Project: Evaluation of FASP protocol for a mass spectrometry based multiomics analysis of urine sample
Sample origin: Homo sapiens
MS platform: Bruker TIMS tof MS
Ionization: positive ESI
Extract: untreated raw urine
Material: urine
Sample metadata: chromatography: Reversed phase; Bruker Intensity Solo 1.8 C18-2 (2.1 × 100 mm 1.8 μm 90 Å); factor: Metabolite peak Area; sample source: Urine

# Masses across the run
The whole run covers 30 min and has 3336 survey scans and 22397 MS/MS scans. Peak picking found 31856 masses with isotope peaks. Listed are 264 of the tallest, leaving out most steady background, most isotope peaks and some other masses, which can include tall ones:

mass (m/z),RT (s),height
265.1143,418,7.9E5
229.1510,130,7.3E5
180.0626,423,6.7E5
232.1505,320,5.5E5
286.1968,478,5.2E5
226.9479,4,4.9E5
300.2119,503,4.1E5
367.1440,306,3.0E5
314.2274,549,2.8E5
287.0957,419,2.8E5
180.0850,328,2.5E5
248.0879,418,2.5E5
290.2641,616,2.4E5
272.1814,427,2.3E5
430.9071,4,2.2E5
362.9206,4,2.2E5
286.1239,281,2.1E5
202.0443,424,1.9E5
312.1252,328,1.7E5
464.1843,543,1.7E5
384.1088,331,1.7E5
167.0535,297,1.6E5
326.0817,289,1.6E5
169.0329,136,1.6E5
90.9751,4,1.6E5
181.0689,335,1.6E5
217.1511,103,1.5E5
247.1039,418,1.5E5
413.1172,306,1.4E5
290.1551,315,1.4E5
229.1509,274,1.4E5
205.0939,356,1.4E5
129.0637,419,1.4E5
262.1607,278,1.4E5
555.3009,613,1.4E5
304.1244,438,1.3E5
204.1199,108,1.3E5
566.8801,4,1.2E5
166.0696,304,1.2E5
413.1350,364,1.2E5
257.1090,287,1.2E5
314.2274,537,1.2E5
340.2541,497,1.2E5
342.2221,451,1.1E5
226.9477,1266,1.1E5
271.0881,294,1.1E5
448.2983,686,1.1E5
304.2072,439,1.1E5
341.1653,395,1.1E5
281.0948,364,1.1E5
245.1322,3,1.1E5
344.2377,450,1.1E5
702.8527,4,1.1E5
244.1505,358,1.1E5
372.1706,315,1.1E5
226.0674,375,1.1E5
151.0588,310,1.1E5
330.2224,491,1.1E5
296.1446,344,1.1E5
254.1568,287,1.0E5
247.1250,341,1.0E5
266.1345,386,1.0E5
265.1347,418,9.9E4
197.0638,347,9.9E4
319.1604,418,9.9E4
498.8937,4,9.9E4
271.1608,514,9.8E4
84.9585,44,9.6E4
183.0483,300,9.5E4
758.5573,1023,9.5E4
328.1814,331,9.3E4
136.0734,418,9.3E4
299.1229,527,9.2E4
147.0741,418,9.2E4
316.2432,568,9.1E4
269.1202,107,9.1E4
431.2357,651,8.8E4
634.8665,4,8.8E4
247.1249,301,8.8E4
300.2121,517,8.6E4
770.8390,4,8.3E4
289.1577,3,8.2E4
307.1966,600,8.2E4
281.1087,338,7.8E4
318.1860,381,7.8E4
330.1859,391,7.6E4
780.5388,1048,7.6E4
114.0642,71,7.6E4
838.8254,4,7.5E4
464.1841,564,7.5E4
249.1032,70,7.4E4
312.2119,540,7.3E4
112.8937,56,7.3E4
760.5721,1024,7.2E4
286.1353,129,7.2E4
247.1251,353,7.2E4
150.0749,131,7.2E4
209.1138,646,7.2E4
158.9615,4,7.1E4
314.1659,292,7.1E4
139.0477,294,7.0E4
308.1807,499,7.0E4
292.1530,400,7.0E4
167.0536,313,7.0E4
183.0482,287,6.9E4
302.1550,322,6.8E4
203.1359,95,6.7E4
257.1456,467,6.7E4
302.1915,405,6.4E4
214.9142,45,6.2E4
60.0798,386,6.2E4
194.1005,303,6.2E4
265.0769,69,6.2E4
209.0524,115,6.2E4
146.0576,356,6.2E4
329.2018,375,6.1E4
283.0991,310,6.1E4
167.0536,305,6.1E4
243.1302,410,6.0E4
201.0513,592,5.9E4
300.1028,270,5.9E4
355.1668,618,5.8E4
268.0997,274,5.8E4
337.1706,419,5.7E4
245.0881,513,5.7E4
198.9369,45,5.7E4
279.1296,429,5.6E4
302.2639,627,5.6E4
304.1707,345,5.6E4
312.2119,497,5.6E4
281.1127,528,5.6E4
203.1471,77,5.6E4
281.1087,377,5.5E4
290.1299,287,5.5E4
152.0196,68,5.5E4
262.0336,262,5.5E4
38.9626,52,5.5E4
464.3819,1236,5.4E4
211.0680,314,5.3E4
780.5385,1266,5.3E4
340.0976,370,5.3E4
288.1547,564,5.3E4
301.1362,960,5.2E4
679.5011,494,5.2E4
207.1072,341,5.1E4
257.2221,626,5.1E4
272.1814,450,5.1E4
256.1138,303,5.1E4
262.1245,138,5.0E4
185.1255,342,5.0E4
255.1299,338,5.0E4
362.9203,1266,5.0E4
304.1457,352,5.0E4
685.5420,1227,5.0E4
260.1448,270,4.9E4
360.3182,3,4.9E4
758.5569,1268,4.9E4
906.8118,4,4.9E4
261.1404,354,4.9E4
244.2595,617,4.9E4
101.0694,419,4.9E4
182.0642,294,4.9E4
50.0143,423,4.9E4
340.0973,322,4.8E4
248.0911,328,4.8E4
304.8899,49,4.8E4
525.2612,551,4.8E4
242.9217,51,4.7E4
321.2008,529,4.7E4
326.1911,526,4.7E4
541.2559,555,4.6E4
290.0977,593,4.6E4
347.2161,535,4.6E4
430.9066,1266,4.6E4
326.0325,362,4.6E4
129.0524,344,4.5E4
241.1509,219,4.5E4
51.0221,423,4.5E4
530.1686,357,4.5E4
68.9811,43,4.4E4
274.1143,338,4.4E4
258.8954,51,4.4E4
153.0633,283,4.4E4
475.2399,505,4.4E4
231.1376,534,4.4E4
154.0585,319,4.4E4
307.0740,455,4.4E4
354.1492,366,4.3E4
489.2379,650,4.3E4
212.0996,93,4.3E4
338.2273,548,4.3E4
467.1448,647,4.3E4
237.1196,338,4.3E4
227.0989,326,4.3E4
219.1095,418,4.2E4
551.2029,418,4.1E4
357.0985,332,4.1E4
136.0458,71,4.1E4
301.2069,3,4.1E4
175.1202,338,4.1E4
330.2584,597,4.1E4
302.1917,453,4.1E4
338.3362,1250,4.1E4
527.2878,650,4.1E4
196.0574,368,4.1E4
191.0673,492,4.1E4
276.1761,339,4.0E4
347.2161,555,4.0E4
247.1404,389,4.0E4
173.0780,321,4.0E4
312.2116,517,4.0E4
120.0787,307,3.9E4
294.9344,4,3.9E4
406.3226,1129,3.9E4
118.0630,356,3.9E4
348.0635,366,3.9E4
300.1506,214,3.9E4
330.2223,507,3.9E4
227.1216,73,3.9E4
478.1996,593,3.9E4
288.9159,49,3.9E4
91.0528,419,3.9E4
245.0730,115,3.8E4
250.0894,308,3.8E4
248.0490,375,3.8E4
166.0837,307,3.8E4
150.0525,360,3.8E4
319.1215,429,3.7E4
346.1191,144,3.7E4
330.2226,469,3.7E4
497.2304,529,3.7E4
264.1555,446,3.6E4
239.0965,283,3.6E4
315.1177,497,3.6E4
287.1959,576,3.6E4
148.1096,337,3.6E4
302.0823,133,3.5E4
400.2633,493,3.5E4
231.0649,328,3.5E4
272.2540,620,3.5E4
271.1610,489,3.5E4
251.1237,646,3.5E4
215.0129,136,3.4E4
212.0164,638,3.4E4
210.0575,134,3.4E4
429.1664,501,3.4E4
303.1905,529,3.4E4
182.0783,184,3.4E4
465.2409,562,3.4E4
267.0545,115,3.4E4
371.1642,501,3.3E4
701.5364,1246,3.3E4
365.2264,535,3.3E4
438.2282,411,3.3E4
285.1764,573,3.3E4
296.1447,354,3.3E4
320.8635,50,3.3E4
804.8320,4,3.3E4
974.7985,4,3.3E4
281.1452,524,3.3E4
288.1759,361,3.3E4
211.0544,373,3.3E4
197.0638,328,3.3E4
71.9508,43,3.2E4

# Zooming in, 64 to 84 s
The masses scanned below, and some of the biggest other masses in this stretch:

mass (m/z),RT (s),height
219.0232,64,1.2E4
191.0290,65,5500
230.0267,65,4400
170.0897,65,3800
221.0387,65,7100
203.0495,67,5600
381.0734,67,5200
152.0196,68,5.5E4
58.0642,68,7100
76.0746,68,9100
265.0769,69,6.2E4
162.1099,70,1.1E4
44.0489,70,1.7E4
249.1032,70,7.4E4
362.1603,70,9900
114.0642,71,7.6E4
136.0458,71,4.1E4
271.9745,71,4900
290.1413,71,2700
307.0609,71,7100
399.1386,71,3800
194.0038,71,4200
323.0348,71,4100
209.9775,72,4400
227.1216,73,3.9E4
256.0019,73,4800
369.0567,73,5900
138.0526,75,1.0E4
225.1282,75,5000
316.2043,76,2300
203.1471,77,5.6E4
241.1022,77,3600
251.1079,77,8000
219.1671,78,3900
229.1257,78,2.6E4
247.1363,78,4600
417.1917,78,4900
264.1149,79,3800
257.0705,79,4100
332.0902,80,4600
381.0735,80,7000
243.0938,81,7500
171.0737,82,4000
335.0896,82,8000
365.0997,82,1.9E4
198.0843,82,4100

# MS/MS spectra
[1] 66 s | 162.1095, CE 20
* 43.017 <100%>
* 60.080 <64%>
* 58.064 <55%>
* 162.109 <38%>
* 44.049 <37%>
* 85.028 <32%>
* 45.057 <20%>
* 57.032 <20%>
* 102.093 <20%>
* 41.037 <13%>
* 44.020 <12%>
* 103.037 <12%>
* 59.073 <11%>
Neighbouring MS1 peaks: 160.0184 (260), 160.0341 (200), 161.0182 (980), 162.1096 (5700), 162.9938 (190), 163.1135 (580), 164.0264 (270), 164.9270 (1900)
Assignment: Composition C7H16NO3+; not identified further. Estimated probability 0.99.
Assigned peaks: m/z 41.037 C3H5+ | m/z 43.017 C2H3O+ | m/z 44.049 C2H6N+ | m/z 57.032 C3H5O+ | m/z 58.064 C3H8N+ | m/z 60.080 C3H10N+ | m/z 85.028 C4H5O2+ | m/z 103.037 C4H7O3+

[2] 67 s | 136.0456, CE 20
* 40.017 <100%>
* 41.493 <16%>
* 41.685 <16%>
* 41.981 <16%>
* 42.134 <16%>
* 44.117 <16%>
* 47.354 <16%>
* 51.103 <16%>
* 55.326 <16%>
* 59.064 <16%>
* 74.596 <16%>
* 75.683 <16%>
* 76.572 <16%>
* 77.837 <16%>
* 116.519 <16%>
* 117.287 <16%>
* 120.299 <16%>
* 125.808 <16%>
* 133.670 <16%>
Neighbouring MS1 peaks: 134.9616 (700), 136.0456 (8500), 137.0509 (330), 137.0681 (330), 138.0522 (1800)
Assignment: Composition C4H7N3NaO+; not identified further. Another ion of the same compound would help confirm this. Much of the strong signal is not assigned to this ion.

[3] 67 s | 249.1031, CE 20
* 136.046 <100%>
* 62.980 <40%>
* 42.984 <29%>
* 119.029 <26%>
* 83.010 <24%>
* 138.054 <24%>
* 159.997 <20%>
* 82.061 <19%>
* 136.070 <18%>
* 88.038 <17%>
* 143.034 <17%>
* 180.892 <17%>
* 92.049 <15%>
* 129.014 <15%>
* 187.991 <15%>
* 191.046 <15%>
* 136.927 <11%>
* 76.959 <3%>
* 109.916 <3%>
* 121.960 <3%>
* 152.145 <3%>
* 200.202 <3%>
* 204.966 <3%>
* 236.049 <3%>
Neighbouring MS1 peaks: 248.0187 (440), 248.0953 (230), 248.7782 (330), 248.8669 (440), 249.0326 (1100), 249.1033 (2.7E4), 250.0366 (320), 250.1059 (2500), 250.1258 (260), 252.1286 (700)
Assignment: Comes out with scan 2, and the two masses fit one molecule, C4H7N3O, as [M+Na]+ there and [2M+Na]+ here. [2M+Na]+ of C4H7N3O; best candidate, uncertain: Creatinine, CN1CC(=O)NC1=N. Another ion of the same compound would help confirm this. Estimated probability 0.65.
Assigned peaks: m/z 82.061 C3H9NNa+

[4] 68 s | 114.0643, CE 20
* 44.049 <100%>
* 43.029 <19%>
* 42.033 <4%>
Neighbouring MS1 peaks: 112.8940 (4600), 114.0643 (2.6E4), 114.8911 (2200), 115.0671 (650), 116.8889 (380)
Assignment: Elutes with scan 3, and together they fit one molecule, C4H7N3O, as [2M+Na]+ there and [M+H]+ here. The ion is then C4H8N3O+.
Assigned peaks: m/z 44.049 C2H6N+

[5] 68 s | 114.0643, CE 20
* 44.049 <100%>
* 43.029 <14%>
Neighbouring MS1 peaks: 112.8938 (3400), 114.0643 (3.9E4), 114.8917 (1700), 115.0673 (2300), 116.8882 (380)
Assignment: Comes out with scan 3, and the two masses fit one molecule, C4H7N3O, as [2M+Na]+ there and [M+H]+ here. That would make the ion C4H8N3O+.
Assigned peaks: m/z 44.049 C2H6N+

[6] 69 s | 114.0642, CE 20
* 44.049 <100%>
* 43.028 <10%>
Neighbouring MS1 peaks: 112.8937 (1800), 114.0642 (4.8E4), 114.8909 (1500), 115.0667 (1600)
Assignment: Comes out with scan 3, and the two masses fit one molecule, C4H7N3O, as [2M+Na]+ there and [M+H]+ here. That would make the ion C4H8N3O+.
Assigned peaks: m/z 44.049 C2H6N+

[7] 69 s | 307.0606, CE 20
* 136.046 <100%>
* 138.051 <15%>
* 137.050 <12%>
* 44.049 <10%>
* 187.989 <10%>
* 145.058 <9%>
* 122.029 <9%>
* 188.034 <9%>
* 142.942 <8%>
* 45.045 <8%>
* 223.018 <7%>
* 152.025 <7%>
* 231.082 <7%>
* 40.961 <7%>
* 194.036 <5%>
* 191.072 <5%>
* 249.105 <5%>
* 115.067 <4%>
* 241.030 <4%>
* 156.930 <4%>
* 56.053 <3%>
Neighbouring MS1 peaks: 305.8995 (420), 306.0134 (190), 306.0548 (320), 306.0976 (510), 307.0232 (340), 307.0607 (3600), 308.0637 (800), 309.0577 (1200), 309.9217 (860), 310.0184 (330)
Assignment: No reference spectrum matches. No formula scored well. Small ions: 145.058 C5H9N2O3+, 44.049 C2H6N+.

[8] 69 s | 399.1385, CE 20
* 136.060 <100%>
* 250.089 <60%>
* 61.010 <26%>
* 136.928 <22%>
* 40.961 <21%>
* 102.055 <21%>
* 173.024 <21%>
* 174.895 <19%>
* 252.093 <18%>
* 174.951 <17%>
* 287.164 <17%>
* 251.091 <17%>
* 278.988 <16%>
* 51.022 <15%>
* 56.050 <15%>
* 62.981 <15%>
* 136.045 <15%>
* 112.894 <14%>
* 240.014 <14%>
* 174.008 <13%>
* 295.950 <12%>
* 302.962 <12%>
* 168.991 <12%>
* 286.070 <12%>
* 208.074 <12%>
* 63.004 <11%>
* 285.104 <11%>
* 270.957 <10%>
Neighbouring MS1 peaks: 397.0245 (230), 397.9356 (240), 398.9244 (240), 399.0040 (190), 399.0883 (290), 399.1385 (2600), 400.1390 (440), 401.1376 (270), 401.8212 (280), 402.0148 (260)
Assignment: Tentative composition C15H23N6O5S+. A better scan would help confirm this. Estimated probability 0.88.
Assigned peaks: m/z 51.022 C4H3+ | m/z 56.050 C3H6N+ | m/z 61.010 C2H5S+ | m/z 102.055 C4H8NO2+ | m/z 286.070 C12H16NO5S+

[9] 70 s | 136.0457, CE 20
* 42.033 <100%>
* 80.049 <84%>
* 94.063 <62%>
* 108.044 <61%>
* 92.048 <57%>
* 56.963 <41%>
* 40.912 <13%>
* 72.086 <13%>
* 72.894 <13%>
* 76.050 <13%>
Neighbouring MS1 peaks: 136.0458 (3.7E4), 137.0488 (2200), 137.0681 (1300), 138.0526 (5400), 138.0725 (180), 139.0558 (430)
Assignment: Comes out with scan 3, and the two masses fit one molecule, C4H7N3O, as [2M+Na]+ there and [M+Na]+ here. That would make the ion C4H7N3NaO+.

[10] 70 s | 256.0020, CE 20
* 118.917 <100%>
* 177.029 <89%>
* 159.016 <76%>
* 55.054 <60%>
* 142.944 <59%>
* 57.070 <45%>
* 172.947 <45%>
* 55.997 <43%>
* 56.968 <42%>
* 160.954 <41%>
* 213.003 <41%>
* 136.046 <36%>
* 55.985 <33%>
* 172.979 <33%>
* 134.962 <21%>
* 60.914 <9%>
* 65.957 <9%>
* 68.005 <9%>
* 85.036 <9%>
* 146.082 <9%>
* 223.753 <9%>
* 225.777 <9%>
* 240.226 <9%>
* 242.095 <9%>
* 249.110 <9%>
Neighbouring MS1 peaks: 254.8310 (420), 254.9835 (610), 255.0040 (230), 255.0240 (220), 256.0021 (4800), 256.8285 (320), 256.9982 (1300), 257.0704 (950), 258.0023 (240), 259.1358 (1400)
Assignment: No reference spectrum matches. No formula scored well. Small ions: 55.054 C4H7+.

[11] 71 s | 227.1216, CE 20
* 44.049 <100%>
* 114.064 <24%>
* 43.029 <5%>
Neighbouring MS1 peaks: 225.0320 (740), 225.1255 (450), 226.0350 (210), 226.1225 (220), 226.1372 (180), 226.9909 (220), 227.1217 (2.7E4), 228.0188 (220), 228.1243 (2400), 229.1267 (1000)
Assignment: Comes out with scan 2, and the two masses fit one molecule, C4H7N3O, as [M+Na]+ there and [2M+H]+ here. That would make the ion C8H15N6O2+.
Assigned peaks: m/z 44.049 C2H6N+

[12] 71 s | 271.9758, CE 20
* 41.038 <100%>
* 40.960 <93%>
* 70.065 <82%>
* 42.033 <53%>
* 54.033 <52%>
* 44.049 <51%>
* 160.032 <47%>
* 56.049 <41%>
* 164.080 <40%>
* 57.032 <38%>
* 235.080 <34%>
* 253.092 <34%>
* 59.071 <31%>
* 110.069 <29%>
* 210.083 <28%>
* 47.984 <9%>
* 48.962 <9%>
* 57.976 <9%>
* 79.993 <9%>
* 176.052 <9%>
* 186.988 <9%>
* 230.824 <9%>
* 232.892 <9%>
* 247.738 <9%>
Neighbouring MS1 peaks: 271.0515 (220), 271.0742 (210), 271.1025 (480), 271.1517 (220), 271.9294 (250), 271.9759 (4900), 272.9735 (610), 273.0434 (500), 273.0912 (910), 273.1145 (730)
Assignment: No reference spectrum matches. No formula scored well. Small ions: 70.065 C4H8N+, 57.032 C3H5O+, 56.049 C3H6N+, 54.033 C3H4N+, 44.049 C2H6N+, 42.033 C2H4N+, 41.038 C3H5+.

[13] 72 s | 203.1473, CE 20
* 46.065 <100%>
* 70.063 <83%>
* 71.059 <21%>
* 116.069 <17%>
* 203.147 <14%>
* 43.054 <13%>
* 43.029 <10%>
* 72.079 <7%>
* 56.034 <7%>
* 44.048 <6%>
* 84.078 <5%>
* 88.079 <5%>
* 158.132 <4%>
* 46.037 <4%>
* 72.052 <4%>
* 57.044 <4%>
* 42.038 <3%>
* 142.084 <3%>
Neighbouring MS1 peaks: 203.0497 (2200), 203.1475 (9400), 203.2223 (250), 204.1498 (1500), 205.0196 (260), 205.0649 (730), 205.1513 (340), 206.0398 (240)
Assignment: Likely formula C8H18N4O2 ([M+H]+, ion C8H19N4O2+). Estimated probability 0.94. Likely class: Carboxylic acids and derivatives.
Chance of each structure for C8H18N4O2 [M+H]+: CN(C)NC=NC(CCCN)C(=O)O (7%) | N,N-dimethylarginine, [H]N=C(NCCCC(N)C(=O)O)N(C)C (5%) | none of these (88%)
Assigned peaks: m/z 43.054 C3H7+ | m/z 44.048 C2H6N+ | m/z 46.065 C2H8N+ | m/z 70.063 C4H8N+ | m/z 71.059 C3H7N2+ | m/z 72.079 C4H10N+ | m/z 203.147 C8H19N4O2+ (precursor)

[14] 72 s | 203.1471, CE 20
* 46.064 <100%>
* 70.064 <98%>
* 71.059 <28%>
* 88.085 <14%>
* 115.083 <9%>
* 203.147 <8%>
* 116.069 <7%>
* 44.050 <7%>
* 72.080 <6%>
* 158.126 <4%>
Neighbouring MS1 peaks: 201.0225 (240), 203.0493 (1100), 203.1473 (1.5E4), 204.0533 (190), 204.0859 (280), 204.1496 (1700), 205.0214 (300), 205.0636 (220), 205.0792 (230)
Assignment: Composition C8H19N4O2+; not identified further. Estimated probability 1.00. Likely class: Carboxylic acids and derivatives.
Assigned peaks: m/z 44.050 C2H6N+ | m/z 46.064 C2H8N+ | m/z 70.064 C4H8N+ | m/z 71.059 C3H7N2+ | m/z 72.080 C4H10N+ | m/z 116.069 C5H10NO2+

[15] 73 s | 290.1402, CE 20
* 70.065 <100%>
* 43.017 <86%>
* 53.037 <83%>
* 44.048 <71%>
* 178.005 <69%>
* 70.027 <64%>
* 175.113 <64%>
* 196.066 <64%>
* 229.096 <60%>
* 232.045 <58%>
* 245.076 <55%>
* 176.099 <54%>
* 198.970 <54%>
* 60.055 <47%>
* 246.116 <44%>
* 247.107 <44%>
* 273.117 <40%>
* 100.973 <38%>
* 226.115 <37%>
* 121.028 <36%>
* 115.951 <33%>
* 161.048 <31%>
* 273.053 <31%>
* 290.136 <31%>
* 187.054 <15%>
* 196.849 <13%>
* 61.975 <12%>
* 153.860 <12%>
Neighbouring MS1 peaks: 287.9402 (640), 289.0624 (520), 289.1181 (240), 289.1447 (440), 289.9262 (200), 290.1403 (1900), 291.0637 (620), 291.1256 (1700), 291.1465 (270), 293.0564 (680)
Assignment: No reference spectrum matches. No formula scored well. Small ions: 70.065 C4H8N+, 70.027 C3H4NO+, 44.048 C2H6N+, 43.017 C2H3O+.

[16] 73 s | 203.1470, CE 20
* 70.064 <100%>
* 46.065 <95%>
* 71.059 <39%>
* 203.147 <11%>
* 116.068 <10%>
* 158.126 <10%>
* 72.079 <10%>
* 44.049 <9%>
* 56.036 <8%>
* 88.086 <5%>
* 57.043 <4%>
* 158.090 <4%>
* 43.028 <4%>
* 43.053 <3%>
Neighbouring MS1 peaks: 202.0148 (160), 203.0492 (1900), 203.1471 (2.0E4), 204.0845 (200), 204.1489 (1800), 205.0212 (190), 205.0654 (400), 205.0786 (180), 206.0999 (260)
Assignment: Likely formula C8H18N4O2 ([M+H]+, ion C8H19N4O2+). Estimated probability 0.95. Likely class: Carboxylic acids and derivatives.
Chance of each structure for C8H18N4O2 [M+H]+: CN(C)NC=NC(CCCN)C(=O)O (7%) | N,N-dimethylarginine, [H]N=C(NCCCC(N)C(=O)O)N(C)C (5%) | none of these (88%)
Assigned peaks: m/z 44.049 C2H6N+ | m/z 46.065 C2H8N+ | m/z 57.043 C2H5N2+ | m/z 70.064 C4H8N+ | m/z 71.059 C3H7N2+ | m/z 72.079 C4H10N+ | m/z 88.086 C3H10N3+ | m/z 158.090 C6H12N3O2+ | m/z 158.126 C7H16N3O+ | m/z 203.147 C8H19N4O2+ (precursor)

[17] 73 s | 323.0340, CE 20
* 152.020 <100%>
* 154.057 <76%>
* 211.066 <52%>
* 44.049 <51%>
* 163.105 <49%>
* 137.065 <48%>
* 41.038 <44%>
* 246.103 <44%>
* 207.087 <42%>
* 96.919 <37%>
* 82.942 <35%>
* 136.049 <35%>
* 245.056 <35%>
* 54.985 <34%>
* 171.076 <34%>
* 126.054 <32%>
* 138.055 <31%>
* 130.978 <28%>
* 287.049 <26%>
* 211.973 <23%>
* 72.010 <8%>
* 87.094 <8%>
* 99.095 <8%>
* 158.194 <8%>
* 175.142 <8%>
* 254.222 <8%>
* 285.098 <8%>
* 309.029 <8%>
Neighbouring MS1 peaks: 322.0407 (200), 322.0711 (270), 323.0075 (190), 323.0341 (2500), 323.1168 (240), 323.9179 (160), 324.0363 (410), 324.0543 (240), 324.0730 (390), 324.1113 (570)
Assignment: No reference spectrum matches. No formula scored well. Small ions: 44.049 C2H6N+, 41.038 C3H5+.

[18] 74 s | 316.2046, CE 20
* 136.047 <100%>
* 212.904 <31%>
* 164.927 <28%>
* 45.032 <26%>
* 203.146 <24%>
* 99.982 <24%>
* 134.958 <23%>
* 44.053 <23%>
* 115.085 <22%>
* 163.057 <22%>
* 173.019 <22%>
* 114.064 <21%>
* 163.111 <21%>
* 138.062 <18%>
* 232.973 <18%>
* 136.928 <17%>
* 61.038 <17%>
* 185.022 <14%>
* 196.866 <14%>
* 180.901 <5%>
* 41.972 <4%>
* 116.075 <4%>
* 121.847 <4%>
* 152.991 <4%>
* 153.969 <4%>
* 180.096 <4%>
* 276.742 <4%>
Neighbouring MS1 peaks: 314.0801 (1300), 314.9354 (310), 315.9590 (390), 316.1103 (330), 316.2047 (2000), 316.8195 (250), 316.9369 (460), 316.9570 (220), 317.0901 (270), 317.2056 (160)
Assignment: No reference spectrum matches. No formula scored well. Small ions: 115.085 C5H11N2O+, 45.032 C2H5O+. The spectrum may be mixed.

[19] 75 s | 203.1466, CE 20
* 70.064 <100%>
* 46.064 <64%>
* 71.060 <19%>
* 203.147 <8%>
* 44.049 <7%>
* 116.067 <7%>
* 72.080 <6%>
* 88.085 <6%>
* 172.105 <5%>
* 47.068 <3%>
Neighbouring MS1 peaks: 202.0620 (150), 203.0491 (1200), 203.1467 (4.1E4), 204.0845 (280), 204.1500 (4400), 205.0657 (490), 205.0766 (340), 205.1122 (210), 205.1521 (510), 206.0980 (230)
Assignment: Likely formula C8H18N4O2 ([M+H]+, ion C8H19N4O2+). Estimated probability 0.95. Likely class: Carboxylic acids and derivatives.
Chance of each structure for C8H18N4O2 [M+H]+: CN(C)NC=NC(CCCN)C(=O)O (7%) | N,N-dimethylarginine, [H]N=C(NCCCC(N)C(=O)O)N(C)C (5%) | none of these (88%)
Assigned peaks: m/z 44.049 C2H6N+ | m/z 46.064 C2H8N+ | m/z 70.064 C4H8N+ | m/z 71.060 C3H7N2+ | m/z 72.080 C4H10N+ | m/z 88.085 C3H10N3+

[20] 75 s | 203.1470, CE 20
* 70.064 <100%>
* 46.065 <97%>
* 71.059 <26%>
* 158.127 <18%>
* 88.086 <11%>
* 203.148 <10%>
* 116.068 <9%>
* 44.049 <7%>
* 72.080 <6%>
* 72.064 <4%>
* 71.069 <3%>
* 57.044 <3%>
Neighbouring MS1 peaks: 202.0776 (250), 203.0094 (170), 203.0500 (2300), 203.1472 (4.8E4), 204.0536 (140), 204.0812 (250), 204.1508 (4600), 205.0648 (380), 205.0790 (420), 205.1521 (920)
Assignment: Composition C8H19N4O2+; not identified further. Estimated probability 1.00. Likely class: Carboxylic acids and derivatives.
Assigned peaks: m/z 44.049 C2H6N+ | m/z 46.065 C2H8N+ | m/z 70.064 C4H8N+ | m/z 71.059 C3H7N2+ | m/z 72.080 C4H10N+ | m/z 88.086 C3H10N3+ | m/z 158.127 C7H16N3O+ | m/z 203.148 C8H19N4O2+ (precursor)

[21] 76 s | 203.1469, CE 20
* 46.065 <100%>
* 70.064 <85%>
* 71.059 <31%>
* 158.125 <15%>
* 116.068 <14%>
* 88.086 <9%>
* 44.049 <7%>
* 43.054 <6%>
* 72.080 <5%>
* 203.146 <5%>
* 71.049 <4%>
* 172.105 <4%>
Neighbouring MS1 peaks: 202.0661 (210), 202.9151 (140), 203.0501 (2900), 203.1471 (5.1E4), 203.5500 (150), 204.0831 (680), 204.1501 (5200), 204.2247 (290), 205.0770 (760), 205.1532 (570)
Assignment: Likely formula C8H18N4O2 ([M+H]+, ion C8H19N4O2+). Estimated probability 0.98. Likely class: Carboxylic acids and derivatives.
Assigned peaks: m/z 43.054 C3H7+ | m/z 44.049 C2H6N+ | m/z 46.065 C2H8N+ | m/z 70.064 C4H8N+ | m/z 71.049 C4H7O+ | m/z 71.059 C3H7N2+ | m/z 72.080 C4H10N+ | m/z 88.086 C3H10N3+

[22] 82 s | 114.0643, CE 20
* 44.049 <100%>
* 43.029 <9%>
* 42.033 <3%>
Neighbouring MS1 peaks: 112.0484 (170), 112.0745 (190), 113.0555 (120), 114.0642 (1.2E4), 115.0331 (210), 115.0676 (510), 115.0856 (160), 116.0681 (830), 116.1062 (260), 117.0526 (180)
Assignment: This mass peaks at the same time as that of scan 3, and the two masses fit one molecule, C4H7N3O, as [2M+Na]+ there and [M+H]+ here. [M+H]+ of C4H7N3O, probably Creatinine, CN1CC(=O)NC1=N. Estimated probability 0.70.
Chance of each structure for C4H7N3O [M+H]+: Creatinine, CN1CC(=O)NC1=N (70%) | none of these (30%)
Assigned peaks: m/z 44.049 C2H6N+

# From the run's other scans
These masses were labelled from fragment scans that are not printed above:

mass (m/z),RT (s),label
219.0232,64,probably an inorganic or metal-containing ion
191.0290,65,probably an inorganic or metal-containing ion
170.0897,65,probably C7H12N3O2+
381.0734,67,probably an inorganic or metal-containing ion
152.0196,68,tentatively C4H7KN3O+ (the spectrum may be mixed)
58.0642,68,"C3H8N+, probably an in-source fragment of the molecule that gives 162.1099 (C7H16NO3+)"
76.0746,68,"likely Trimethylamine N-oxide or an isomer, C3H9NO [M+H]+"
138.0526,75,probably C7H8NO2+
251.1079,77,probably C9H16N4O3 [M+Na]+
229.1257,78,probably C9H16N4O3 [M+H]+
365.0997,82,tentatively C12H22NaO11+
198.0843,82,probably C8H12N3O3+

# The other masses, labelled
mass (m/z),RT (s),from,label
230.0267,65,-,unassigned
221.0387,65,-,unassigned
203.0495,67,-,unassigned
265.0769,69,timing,probably [2M+K]+ of the molecule that gives 114.0642 (likely Creatinine)
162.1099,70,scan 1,C7H16NO3+
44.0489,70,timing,probably an in-source fragment of the molecule that gives 114.0642 (likely Creatinine)
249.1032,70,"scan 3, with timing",probably [2M+Na]+ of the molecule that gives 114.0642 (likely Creatinine)
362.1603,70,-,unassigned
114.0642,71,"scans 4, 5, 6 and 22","likely Creatinine, C4H7N3O [M+H]+"
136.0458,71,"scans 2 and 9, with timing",probably [M+Na]+ of the molecule that gives 114.0642 (likely Creatinine)
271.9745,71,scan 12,unassigned
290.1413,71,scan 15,unassigned
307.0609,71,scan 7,unassigned
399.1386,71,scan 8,tentatively C15H23N6O5S+
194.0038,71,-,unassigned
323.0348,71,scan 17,unassigned
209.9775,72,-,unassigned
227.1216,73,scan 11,tentatively C8H15N6O2+
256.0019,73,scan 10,unassigned
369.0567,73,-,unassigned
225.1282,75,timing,probably [M+Na]+ of the molecule that gives 203.1471 (C8H18N4O2)
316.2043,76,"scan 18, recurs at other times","unassigned (perhaps background, or a peak's tail)"
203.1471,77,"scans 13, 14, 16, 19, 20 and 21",probably C8H18N4O2 [M+H]+
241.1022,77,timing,probably [M+K]+ of the molecule that gives 203.1471 (C8H18N4O2)
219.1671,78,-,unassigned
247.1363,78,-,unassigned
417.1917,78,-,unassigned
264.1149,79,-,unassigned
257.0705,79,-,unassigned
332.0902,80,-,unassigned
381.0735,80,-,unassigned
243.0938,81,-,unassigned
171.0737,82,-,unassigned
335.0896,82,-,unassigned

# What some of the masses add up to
- At 71 s, 5 masses probably come from one molecule, likely Creatinine (C4H7N3O): 114.0642 [M+H]+, 136.0458 [M+Na]+, 249.1032 [2M+Na]+, 265.0769 [2M+K]+ and 44.0489 fragment.
- At 77 s, 3 masses probably come from one molecule, C8H18N4O2: 203.1471 [M+H]+, 225.1282 [M+Na]+ and 241.1022 [M+K]+.